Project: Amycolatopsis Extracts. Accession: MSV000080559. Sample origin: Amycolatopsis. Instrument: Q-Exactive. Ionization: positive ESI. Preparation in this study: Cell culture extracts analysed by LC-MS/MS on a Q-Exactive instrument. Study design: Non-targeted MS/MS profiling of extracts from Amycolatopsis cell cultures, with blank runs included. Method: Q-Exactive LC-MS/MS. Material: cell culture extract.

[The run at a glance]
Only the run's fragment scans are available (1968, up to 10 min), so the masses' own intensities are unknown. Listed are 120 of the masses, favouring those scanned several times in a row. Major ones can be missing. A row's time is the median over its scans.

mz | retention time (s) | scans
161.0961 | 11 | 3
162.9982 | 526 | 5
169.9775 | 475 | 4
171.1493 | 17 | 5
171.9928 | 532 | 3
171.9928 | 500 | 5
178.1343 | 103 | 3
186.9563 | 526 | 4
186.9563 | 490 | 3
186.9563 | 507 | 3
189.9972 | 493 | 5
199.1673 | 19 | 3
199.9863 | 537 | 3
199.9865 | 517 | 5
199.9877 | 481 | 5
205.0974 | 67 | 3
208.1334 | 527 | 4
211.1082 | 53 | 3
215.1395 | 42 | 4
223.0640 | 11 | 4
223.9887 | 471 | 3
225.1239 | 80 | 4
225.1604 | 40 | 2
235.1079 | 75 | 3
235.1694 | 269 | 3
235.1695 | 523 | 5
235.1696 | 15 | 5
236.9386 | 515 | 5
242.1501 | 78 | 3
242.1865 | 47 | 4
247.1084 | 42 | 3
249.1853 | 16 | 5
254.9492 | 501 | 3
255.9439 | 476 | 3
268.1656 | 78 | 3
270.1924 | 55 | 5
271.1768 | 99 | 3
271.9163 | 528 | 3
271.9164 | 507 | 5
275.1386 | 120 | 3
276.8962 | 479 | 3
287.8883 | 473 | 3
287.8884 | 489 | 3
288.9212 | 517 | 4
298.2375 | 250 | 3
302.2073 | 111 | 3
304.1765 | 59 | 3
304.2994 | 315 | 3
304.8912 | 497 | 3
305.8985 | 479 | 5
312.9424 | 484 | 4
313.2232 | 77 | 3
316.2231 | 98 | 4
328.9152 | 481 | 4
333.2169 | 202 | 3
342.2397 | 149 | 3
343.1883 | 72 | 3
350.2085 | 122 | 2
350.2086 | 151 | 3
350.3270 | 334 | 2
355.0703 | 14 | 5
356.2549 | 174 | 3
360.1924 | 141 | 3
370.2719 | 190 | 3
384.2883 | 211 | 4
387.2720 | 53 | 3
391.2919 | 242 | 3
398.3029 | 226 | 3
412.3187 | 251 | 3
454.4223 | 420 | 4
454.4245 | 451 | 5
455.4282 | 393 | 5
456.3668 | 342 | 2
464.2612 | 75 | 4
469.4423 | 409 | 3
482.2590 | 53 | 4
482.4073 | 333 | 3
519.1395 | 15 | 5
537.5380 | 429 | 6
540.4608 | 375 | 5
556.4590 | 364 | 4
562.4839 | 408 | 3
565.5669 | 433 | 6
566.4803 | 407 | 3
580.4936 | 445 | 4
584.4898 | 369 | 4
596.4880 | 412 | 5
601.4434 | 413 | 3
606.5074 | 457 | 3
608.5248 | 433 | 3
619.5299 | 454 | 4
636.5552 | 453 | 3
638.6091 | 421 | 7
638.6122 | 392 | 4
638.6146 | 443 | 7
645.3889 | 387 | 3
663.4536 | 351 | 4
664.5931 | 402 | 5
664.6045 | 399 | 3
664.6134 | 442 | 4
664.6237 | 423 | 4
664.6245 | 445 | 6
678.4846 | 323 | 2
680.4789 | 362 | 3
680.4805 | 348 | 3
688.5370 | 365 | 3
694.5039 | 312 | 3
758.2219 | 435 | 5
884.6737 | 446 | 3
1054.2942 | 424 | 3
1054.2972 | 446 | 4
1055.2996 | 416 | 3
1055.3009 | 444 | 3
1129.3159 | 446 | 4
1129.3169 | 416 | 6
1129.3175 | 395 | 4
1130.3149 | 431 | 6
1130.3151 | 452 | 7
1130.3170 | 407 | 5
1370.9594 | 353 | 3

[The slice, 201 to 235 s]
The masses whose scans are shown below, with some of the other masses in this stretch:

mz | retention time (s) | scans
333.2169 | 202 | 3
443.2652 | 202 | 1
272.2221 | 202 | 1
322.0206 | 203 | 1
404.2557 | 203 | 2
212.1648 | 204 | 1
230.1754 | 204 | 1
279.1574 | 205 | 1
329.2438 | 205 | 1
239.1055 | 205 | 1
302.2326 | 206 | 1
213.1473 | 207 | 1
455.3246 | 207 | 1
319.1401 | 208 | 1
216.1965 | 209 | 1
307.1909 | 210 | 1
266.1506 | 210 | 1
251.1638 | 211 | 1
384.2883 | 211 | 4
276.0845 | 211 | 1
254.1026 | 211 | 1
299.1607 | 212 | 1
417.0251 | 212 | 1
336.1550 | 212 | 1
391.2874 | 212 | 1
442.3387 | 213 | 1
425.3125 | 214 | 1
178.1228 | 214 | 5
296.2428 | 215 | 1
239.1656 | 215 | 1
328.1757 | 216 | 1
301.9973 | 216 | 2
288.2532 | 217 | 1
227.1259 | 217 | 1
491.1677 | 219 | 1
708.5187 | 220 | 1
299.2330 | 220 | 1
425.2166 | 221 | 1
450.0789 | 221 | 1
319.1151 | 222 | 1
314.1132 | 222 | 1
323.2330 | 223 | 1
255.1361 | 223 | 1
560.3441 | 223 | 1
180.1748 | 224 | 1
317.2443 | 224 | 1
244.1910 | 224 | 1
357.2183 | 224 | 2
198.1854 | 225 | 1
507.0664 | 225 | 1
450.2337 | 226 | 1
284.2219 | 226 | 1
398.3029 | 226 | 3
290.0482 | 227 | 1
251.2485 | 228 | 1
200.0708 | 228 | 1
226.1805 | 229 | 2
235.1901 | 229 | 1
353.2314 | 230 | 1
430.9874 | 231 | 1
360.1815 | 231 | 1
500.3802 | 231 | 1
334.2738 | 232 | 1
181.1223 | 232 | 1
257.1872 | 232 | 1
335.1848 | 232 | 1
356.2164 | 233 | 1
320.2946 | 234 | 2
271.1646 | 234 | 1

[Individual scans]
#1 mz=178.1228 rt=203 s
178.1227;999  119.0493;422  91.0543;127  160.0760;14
Assigned ions: 119.0493 C8H7O+, 91.0543 C7H7+. The ion is C11H16NO+.
Ranked candidates for C11H16NO [M]+:
- trimethyl(phenacyl)azanium, C[N+](C)(C)CC(=O)c1ccccc1 (0.19)
- [(E)-2-(4-hydroxyphenyl)ethenyl]-trimethylazanium, C[N+](C)(C)C=Cc1ccc(O)cc1 (0.06)
- trimethyl-(4-methylbenzoyl)azanium, Cc1ccc(C(=O)[N+](C)(C)C)cc1 (0.06)
- (2-formylphenyl)methyl-trimethylazanium, C[N+](C)(C)Cc1ccccc1C=O (0.04)
- something else (0.65)

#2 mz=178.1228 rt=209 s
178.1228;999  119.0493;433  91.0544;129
Fragments: 119.0493 C8H7O+, 91.0544 C7H7+. The ion is C11H16NO+.
Ranked candidates for C11H16NO [M]+:
- trimethyl(phenacyl)azanium, C[N+](C)(C)CC(=O)c1ccccc1 (0.28)
- (2-formylphenyl)methyl-trimethylazanium, C[N+](C)(C)Cc1ccccc1C=O (0.18)
- [(E)-2-(4-hydroxyphenyl)ethenyl]-trimethylazanium, C[N+](C)(C)C=Cc1ccc(O)cc1 (0.13)
- trimethyl-(4-methylbenzoyl)azanium, Cc1ccc(C(=O)[N+](C)(C)C)cc1 (0.05)
- something else (0.36)

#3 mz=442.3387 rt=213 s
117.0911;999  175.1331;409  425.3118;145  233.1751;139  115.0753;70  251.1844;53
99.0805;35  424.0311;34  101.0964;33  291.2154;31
Losses from the precursor: NH3 to 425.3118. Fragments: 425.3118 C21H45O8+, 251.1844 C12H27O5+, 233.1751 C12H25O4+, 175.1331 C9H19O3+, 117.0911 C6H13O2+, 115.0753 C6H11O2+. Likely PPG (7), CC(O)COC(C)COC(C)COC(C)COC(C)COC(C)COC(C)CO (C21H44O8, [M+NH4]+). Likely class: Organooxygen compounds.
Ranked candidates for C21H44O8 [M+NH4]+:
- PPG (7), CC(O)COC(C)COC(C)COC(C)COC(C)COC(C)COC(C)CO (0.76)
- CC(O)COCC(C)OCC(C)OCC(C)OCC(C)OCC(C)OCC(C)O (0.04)
- something else (0.20)

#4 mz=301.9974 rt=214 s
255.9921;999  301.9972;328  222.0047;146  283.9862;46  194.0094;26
Losses from the precursor: CH2O2 to 255.9921. Ion C11H12NO3S3+, likely [M+H]+ of C11H11NO3S3; structure open. A better scan would help confirm this.

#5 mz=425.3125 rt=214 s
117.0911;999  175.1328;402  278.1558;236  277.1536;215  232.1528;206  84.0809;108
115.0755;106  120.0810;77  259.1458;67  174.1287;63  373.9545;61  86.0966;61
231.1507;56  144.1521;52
Appears at about the same time as scan 3, and the two masses fit one molecule, C21H44O8, as [M+NH4]+ there and [M+H]+ here. Going by this scan only: By mass alone: 174.1287 C12H16N+, 120.0810 C8H10N+, 117.0911 C6H13O2+, 115.0755 C6H11O2+, 84.0809 C5H10N+. Tentative formulas, best first: C22H41N4O4+, score 0.17. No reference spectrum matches.

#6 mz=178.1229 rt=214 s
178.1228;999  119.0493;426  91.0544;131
Fragment formulas: 119.0493 C8H7O+, 91.0544 C7H7+. The ion is C11H16NO+.
Ranked candidates for C11H16NO [M]+:
- trimethyl(phenacyl)azanium, C[N+](C)(C)CC(=O)c1ccccc1 (0.28)
- (2-formylphenyl)methyl-trimethylazanium, C[N+](C)(C)Cc1ccccc1C=O (0.18)
- [(E)-2-(4-hydroxyphenyl)ethenyl]-trimethylazanium, C[N+](C)(C)C=Cc1ccc(O)cc1 (0.13)
- trimethyl-(4-methylbenzoyl)azanium, Cc1ccc(C(=O)[N+](C)(C)C)cc1 (0.05)
- something else (0.36)

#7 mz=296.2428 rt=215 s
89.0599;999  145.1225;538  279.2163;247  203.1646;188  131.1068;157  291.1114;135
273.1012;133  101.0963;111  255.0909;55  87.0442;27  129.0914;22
Ion C14H34NO5+, likely [M+NH4]+ of C14H30O5; structure open. Likely class: Organooxygen compounds.

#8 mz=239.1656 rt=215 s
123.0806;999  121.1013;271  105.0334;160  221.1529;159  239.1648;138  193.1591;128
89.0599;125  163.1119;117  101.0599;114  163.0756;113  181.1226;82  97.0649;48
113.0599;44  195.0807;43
Losses from the precursor: CH2O2 to 193.1591. Assigned ions: 123.0806 C8H11O+, 121.1013 C9H13+, 105.0334 C7H5O+. Ion C14H23O3+, likely [M+H]+ of C14H22O3; structure open.

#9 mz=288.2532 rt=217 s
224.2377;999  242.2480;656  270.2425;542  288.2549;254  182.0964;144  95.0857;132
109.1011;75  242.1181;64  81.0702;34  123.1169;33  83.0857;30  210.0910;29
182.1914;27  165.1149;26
Peaks explained: 270.2425 C16H32NO2+, 242.2480 C15H32NO+, 224.2377 C15H30N+, 95.0857 C7H11+. Level 3: related to *NC(CO)C(=O)O with * = one 18:1 alkyl chain, with -C5H8 (-68.0626 Da). So [M+H]+ of C16H33NO3. The link is tentative.

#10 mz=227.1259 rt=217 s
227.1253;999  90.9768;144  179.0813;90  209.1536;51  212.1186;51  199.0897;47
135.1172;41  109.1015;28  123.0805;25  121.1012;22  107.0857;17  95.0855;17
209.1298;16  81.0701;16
By mass alone: 123.0805 C8H11O+, 121.1012 C9H13+, 95.0855 C7H11+. No confident formula. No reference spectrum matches.

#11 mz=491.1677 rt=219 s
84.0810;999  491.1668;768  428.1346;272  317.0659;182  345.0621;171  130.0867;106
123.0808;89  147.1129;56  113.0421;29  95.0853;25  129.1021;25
Tentatively Dipyrimicin B, COc1cc(C(N)=O)nc(-c2ccccn2)c1O (C12H11N3O3, [2M+H]+). This ion alone may not settle the call.

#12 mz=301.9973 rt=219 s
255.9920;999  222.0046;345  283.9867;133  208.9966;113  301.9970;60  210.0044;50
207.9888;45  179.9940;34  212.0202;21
Assigned ions: 283.9867 C11H10NO2S3+, 255.9920 C10H10NOS3+, 222.0046 C10H8NOS2+, 210.0044 C9H8NOS2+, 207.9888 C9H6NOS2+. Ion C11H12NO3S3+, likely [M+H]+ of C11H11NO3S3; structure open.

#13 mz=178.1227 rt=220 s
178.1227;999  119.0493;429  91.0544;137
Assigned ions: 119.0493 C8H7O+, 91.0544 C7H7+. The ion is C11H16NO+.
Ranked candidates for C11H16NO [M]+:
- trimethyl(phenacyl)azanium, C[N+](C)(C)CC(=O)c1ccccc1 (0.28)
- (2-formylphenyl)methyl-trimethylazanium, C[N+](C)(C)Cc1ccccc1C=O (0.18)
- [(E)-2-(4-hydroxyphenyl)ethenyl]-trimethylazanium, C[N+](C)(C)C=Cc1ccc(O)cc1 (0.13)
- trimethyl-(4-methylbenzoyl)azanium, Cc1ccc(C(=O)[N+](C)(C)C)cc1 (0.05)
- something else (0.36)

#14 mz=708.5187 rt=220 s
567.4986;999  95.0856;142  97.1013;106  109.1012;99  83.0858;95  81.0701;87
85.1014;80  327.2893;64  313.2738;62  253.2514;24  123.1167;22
Assigned ions: 567.4986 C35H67O5+, 109.1012 C8H13+, 97.1013 C7H13+, 95.0856 C7H11+. The ion is C37H75NO9P+. Likely class: Glycerophospholipids.

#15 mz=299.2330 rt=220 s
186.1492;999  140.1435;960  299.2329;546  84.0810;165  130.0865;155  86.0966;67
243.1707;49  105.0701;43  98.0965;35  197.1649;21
Fragment formulas: 186.1492 C10H20NO2+, 140.1435 C9H18N+, 84.0810 C5H10N+. Level 4: C16H30N2O3 | [M+H]+.

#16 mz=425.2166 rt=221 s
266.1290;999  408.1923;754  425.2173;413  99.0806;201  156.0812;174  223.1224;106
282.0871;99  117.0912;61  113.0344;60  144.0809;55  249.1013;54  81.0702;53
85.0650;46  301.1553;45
Best ion formula, uncertain: C23H29N4O4+.

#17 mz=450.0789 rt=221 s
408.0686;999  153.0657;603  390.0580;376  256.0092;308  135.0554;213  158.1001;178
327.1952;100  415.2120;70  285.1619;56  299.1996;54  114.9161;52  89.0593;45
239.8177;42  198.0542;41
Losses from the precursor: C2H2O to 408.0686, C2H4O2 to 390.0580. Tentative formulas, best first: C19H20N3O6S2+, score 0.56; C18H16N3O11+, score 0.37. The first would be C19H19N3O6S2 as [M+H]+. If C19H20N3O6S2+: peaks explained: 408.0686 C17H18N3O5S2+, 153.0657 C7H9N2O2+. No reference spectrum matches.

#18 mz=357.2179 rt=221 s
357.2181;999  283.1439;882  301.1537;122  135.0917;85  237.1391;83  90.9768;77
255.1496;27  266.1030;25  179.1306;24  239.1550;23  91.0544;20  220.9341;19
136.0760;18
Assigned product ions: 301.1537 C17H21N2O3+, 283.1439 C17H19N2O2+, 237.1391 C16H17N2+, 135.0917 C8H11N2+. Ion C21H29N2O3+, likely [M+H]+ of C21H28N2O3; structure open.

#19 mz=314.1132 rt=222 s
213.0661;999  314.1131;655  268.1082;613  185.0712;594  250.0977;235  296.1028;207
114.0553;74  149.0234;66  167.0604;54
Losses from the precursor: H2O to 296.1028, CH2O2 to 268.1082, CH2O2 + H2O to 250.0977, C5H7NO3 to 185.0712. Tentatively CC(O)C(NC(=O)c1cc2c(cn1)[nH]c1ccccc12)C(=O)O (C16H15N3O4, [M+H]+).
Ranked candidates for C16H15N3O4 [M+H]+:
- CC(O)C(NC(=O)c1cc2c(cn1)[nH]c1ccccc12)C(=O)O (0.65)
- something else (0.35)

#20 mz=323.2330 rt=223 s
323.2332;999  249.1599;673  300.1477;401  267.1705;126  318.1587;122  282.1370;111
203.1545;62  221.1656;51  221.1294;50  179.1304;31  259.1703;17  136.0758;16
Losses from the precursor: C4H8 to 267.1705. Peaks explained: 267.1705 C14H23N2O3+, 249.1599 C14H21N2O2+, 221.1656 C13H21N2O+, 221.1294 C12H17N2O2+, 203.1545 C13H19N2+. Best ion formula, uncertain: C18H31N2O3+.

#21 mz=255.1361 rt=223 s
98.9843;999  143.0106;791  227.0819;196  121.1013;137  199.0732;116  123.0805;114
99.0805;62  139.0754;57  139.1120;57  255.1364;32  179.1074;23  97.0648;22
Losses from the precursor: C4H8 to 199.0732. Assigned ions: 143.0106 C2H8O5P+, 98.9843 H4O4P+. Best ion formula, uncertain: C10H24O5P+.

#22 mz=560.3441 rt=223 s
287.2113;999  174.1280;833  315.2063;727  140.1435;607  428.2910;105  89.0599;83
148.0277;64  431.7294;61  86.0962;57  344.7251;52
By mass alone: 174.1280 C12H16N+, 140.1435 C9H18N+, 89.0599 C4H9O2+, 86.0962 C5H12N+. No confident formula. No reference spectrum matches.

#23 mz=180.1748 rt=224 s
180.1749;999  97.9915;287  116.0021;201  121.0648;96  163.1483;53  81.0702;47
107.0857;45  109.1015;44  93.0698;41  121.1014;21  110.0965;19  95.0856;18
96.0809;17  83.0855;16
Losses from the precursor: NH3 to 163.1483. The ion is C12H22N+. A better scan would help confirm this.

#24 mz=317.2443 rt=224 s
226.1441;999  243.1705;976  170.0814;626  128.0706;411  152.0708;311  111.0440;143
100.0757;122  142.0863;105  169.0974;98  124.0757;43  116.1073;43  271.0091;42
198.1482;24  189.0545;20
Tentative formulas, best first: C16H33N2O4+, score 0.68. The first would be C16H32N2O4 as [M+H]+. If C16H33N2O4+: assigned ions: 243.1705 C12H23N2O3+, 170.0814 C8H12NO3+, 128.0706 C6H10NO2+. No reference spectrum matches.

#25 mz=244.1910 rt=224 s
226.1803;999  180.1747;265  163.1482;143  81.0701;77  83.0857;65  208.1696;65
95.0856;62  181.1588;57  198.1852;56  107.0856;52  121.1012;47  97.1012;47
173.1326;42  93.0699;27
Fragments: 226.1803 C13H24NO2+, 208.1696 C13H22NO+, 180.1747 C12H22N+, 163.1482 C12H19+, 83.0857 C6H11+, 81.0701 C6H9+. Ion C13H26NO3+, likely [M+H]+ of C13H25NO3; structure open. Likely class: Fatty Acyls.
Ranked candidates for C13H25NO3 [M+H]+:
- 13-amino-13-oxotridecanoic acid, NC(=O)CCCCCCCCCCCC(=O)O (in silico) (0.21)
- something else (0.79)

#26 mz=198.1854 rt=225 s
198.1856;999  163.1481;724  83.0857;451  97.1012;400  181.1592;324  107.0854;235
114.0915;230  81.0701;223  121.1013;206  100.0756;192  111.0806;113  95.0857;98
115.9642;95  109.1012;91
The ion is C12H24NO+.

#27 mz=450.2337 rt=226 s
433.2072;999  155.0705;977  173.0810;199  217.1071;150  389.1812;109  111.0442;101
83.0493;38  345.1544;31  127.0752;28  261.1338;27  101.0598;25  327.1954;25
Losses from the precursor: NH3 to 433.2072. Peaks explained: 433.2072 C20H33O10+, 173.0810 C8H13O4+, 155.0705 C8H11O3+. Likely 1,4,7,14,17,20-hexaoxacyclohexacosane-8,13,21,26-tetrone, O=C1CCCCC(=O)OCCOCCOC(=O)CCCCC(=O)OCCOCCO1 (C20H32O10, [M+NH4]+). Likely class: Carboxylic acids and derivatives.
Ranked candidates for C20H32O10 [M+NH4]+:
- 1,4,7,14,17,20-hexaoxacyclohexacosane-8,13,21,26-tetrone, O=C1CCCCC(=O)OCCOCCOC(=O)CCCCC(=O)OCCOCCO1 (0.73)
- something else (0.27)

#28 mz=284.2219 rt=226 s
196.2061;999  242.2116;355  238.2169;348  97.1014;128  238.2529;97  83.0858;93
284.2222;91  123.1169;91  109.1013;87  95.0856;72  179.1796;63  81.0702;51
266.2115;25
Assigned ions: 242.2116 C14H28NO2+, 238.2169 C15H28NO+, 196.2061 C13H26N+. Ion C16H30NO3+, likely [M+H]+ of C16H29NO3; structure open. Likely class: Carboxylic acids and derivatives.
Ranked candidates for C16H29NO3 [M+H]+:
- CCCCC=CCCCCCCC(NC(C)=O)C(=O)O (in silico) (0.14)
- something else (0.86)

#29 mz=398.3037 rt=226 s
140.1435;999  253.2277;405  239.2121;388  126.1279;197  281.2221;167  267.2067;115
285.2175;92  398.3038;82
Peaks explained: 253.2277 C15H29N2O+, 140.1435 C9H18N+. Best ion formula, uncertain: C21H40N3O4+.

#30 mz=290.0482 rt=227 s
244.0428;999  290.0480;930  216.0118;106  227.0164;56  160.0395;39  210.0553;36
Fragments: 244.0428 C13H10NO2S+, 227.0164 C13H7O2S+, 216.0118 C11H6NO2S+. Ion C14H12NO4S+, likely [M+H]+ of C14H11NO4S; structure open.

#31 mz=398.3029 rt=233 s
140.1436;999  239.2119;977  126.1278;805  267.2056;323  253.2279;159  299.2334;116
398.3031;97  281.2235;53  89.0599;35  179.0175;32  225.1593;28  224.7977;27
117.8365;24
Fragment formulas: 299.2334 C16H31N2O3+, 267.2056 C15H27N2O2+, 253.2279 C15H29N2O+, 239.2119 C14H27N2O+, 140.1436 C9H18N+, 126.1278 C8H16N+. Best ion formula, uncertain: C21H40N3O4+.

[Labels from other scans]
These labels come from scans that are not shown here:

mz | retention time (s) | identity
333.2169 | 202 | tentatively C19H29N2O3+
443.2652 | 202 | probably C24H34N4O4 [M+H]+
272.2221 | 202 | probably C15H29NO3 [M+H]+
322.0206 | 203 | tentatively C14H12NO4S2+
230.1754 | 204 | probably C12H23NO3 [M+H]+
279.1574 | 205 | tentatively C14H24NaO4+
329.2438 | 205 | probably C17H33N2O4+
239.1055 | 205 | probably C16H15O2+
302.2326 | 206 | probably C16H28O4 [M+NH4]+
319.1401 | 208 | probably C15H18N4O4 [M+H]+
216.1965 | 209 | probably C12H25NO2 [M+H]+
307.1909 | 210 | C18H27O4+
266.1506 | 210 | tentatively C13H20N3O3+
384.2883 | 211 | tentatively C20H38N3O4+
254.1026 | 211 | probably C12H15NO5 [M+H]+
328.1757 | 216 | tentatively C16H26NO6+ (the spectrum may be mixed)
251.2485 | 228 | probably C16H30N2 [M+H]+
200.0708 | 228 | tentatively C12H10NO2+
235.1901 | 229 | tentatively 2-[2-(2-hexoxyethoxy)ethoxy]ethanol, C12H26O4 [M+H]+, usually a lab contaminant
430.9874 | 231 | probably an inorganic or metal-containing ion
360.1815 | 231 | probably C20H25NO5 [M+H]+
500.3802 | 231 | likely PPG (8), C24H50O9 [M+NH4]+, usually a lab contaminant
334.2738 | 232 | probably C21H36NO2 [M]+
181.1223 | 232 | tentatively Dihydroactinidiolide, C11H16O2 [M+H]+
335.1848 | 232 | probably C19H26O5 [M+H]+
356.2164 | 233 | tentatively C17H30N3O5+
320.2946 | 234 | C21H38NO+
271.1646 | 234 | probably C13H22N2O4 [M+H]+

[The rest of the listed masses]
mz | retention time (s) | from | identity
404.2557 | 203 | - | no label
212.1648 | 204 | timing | probably [M+H-H2O]+ of the molecule that gives 230.1754 (C12H23NO3)
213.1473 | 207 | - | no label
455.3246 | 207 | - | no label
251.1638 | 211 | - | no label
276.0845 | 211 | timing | probably [M+Na]+ of the molecule that gives 254.1026 (C12H15NO5)
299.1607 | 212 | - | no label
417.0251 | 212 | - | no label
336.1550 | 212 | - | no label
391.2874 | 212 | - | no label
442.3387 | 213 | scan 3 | likely PPG (7), C21H44O8 [M+NH4]+, usually a lab contaminant
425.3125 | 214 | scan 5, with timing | probably [M+H]+ of the molecule that gives 442.3387 (likely PPG (7)), usually a lab contaminant
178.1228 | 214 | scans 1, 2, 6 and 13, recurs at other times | C11H16NO+ (perhaps background, or a peak's tail)
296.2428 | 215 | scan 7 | probably C14H30O5 [M+NH4]+
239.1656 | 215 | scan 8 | probably C14H22O3 [M+H]+
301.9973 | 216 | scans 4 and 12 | probably C11H11NO3S3 [M+H]+
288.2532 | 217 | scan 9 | probably C16H33NO3 [M+H]+
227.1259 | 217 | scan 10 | no label
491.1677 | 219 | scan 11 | tentatively Dipyrimicin B, C12H11N3O3 [2M+H]+
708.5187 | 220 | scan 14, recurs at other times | C37H75NO9P+ (perhaps background, or a peak's tail)
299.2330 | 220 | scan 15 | probably C16H30N2O3 [M+H]+
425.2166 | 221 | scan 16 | tentatively C23H29N4O4+
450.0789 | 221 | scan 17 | no label
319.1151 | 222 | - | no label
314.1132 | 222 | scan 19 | tentatively CC(O)C(NC(=O)c1cc2c(cn1)[nH]c1ccccc12)C(=O)O, C16H15N3O4 [M+H]+
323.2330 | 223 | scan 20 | tentatively C18H31N2O3+
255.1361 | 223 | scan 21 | tentatively C10H24O5P+
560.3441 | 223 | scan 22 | no label
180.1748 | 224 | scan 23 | probably C12H22N+
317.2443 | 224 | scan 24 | no label
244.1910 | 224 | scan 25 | probably C13H25NO3 [M+H]+
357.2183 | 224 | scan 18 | probably C21H28N2O3 [M+H]+
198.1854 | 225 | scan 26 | C12H24NO+
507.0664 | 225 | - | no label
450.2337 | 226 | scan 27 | likely 1,4,7,14,17,20-hexaoxacyclohexacosane-8,13,21,26-tetrone, C20H32O10 [M+NH4]+, usually a lab contaminant
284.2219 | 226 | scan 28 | probably C16H29NO3 [M+H]+
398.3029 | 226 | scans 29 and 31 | tentatively C21H40N3O4+
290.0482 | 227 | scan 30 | probably C14H11NO4S [M+H]+
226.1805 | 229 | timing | probably [M+H-H2O]+ of the molecule that gives 244.1910 (C13H25NO3)
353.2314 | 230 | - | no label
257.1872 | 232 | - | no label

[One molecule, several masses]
- At 204 s, 2 masses probably come from one molecule, C12H23NO3: 230.1754 [M+H]+ and 212.1648 [M+H-H2O]+.
- At 211 s, 2 masses probably come from one molecule, C12H15NO5: 254.1026 [M+H]+ and 276.0845 [M+Na]+.
- At 213 s, 2 masses probably come from one molecule, likely PPG (7) (C21H44O8), usually a lab contaminant: 442.3387 [M+NH4]+ and 425.3125 [M+H]+.
- At 224 s, 2 masses probably come from one molecule, C13H25NO3: 244.1910 [M+H]+ and 226.1805 [M+H-H2O]+.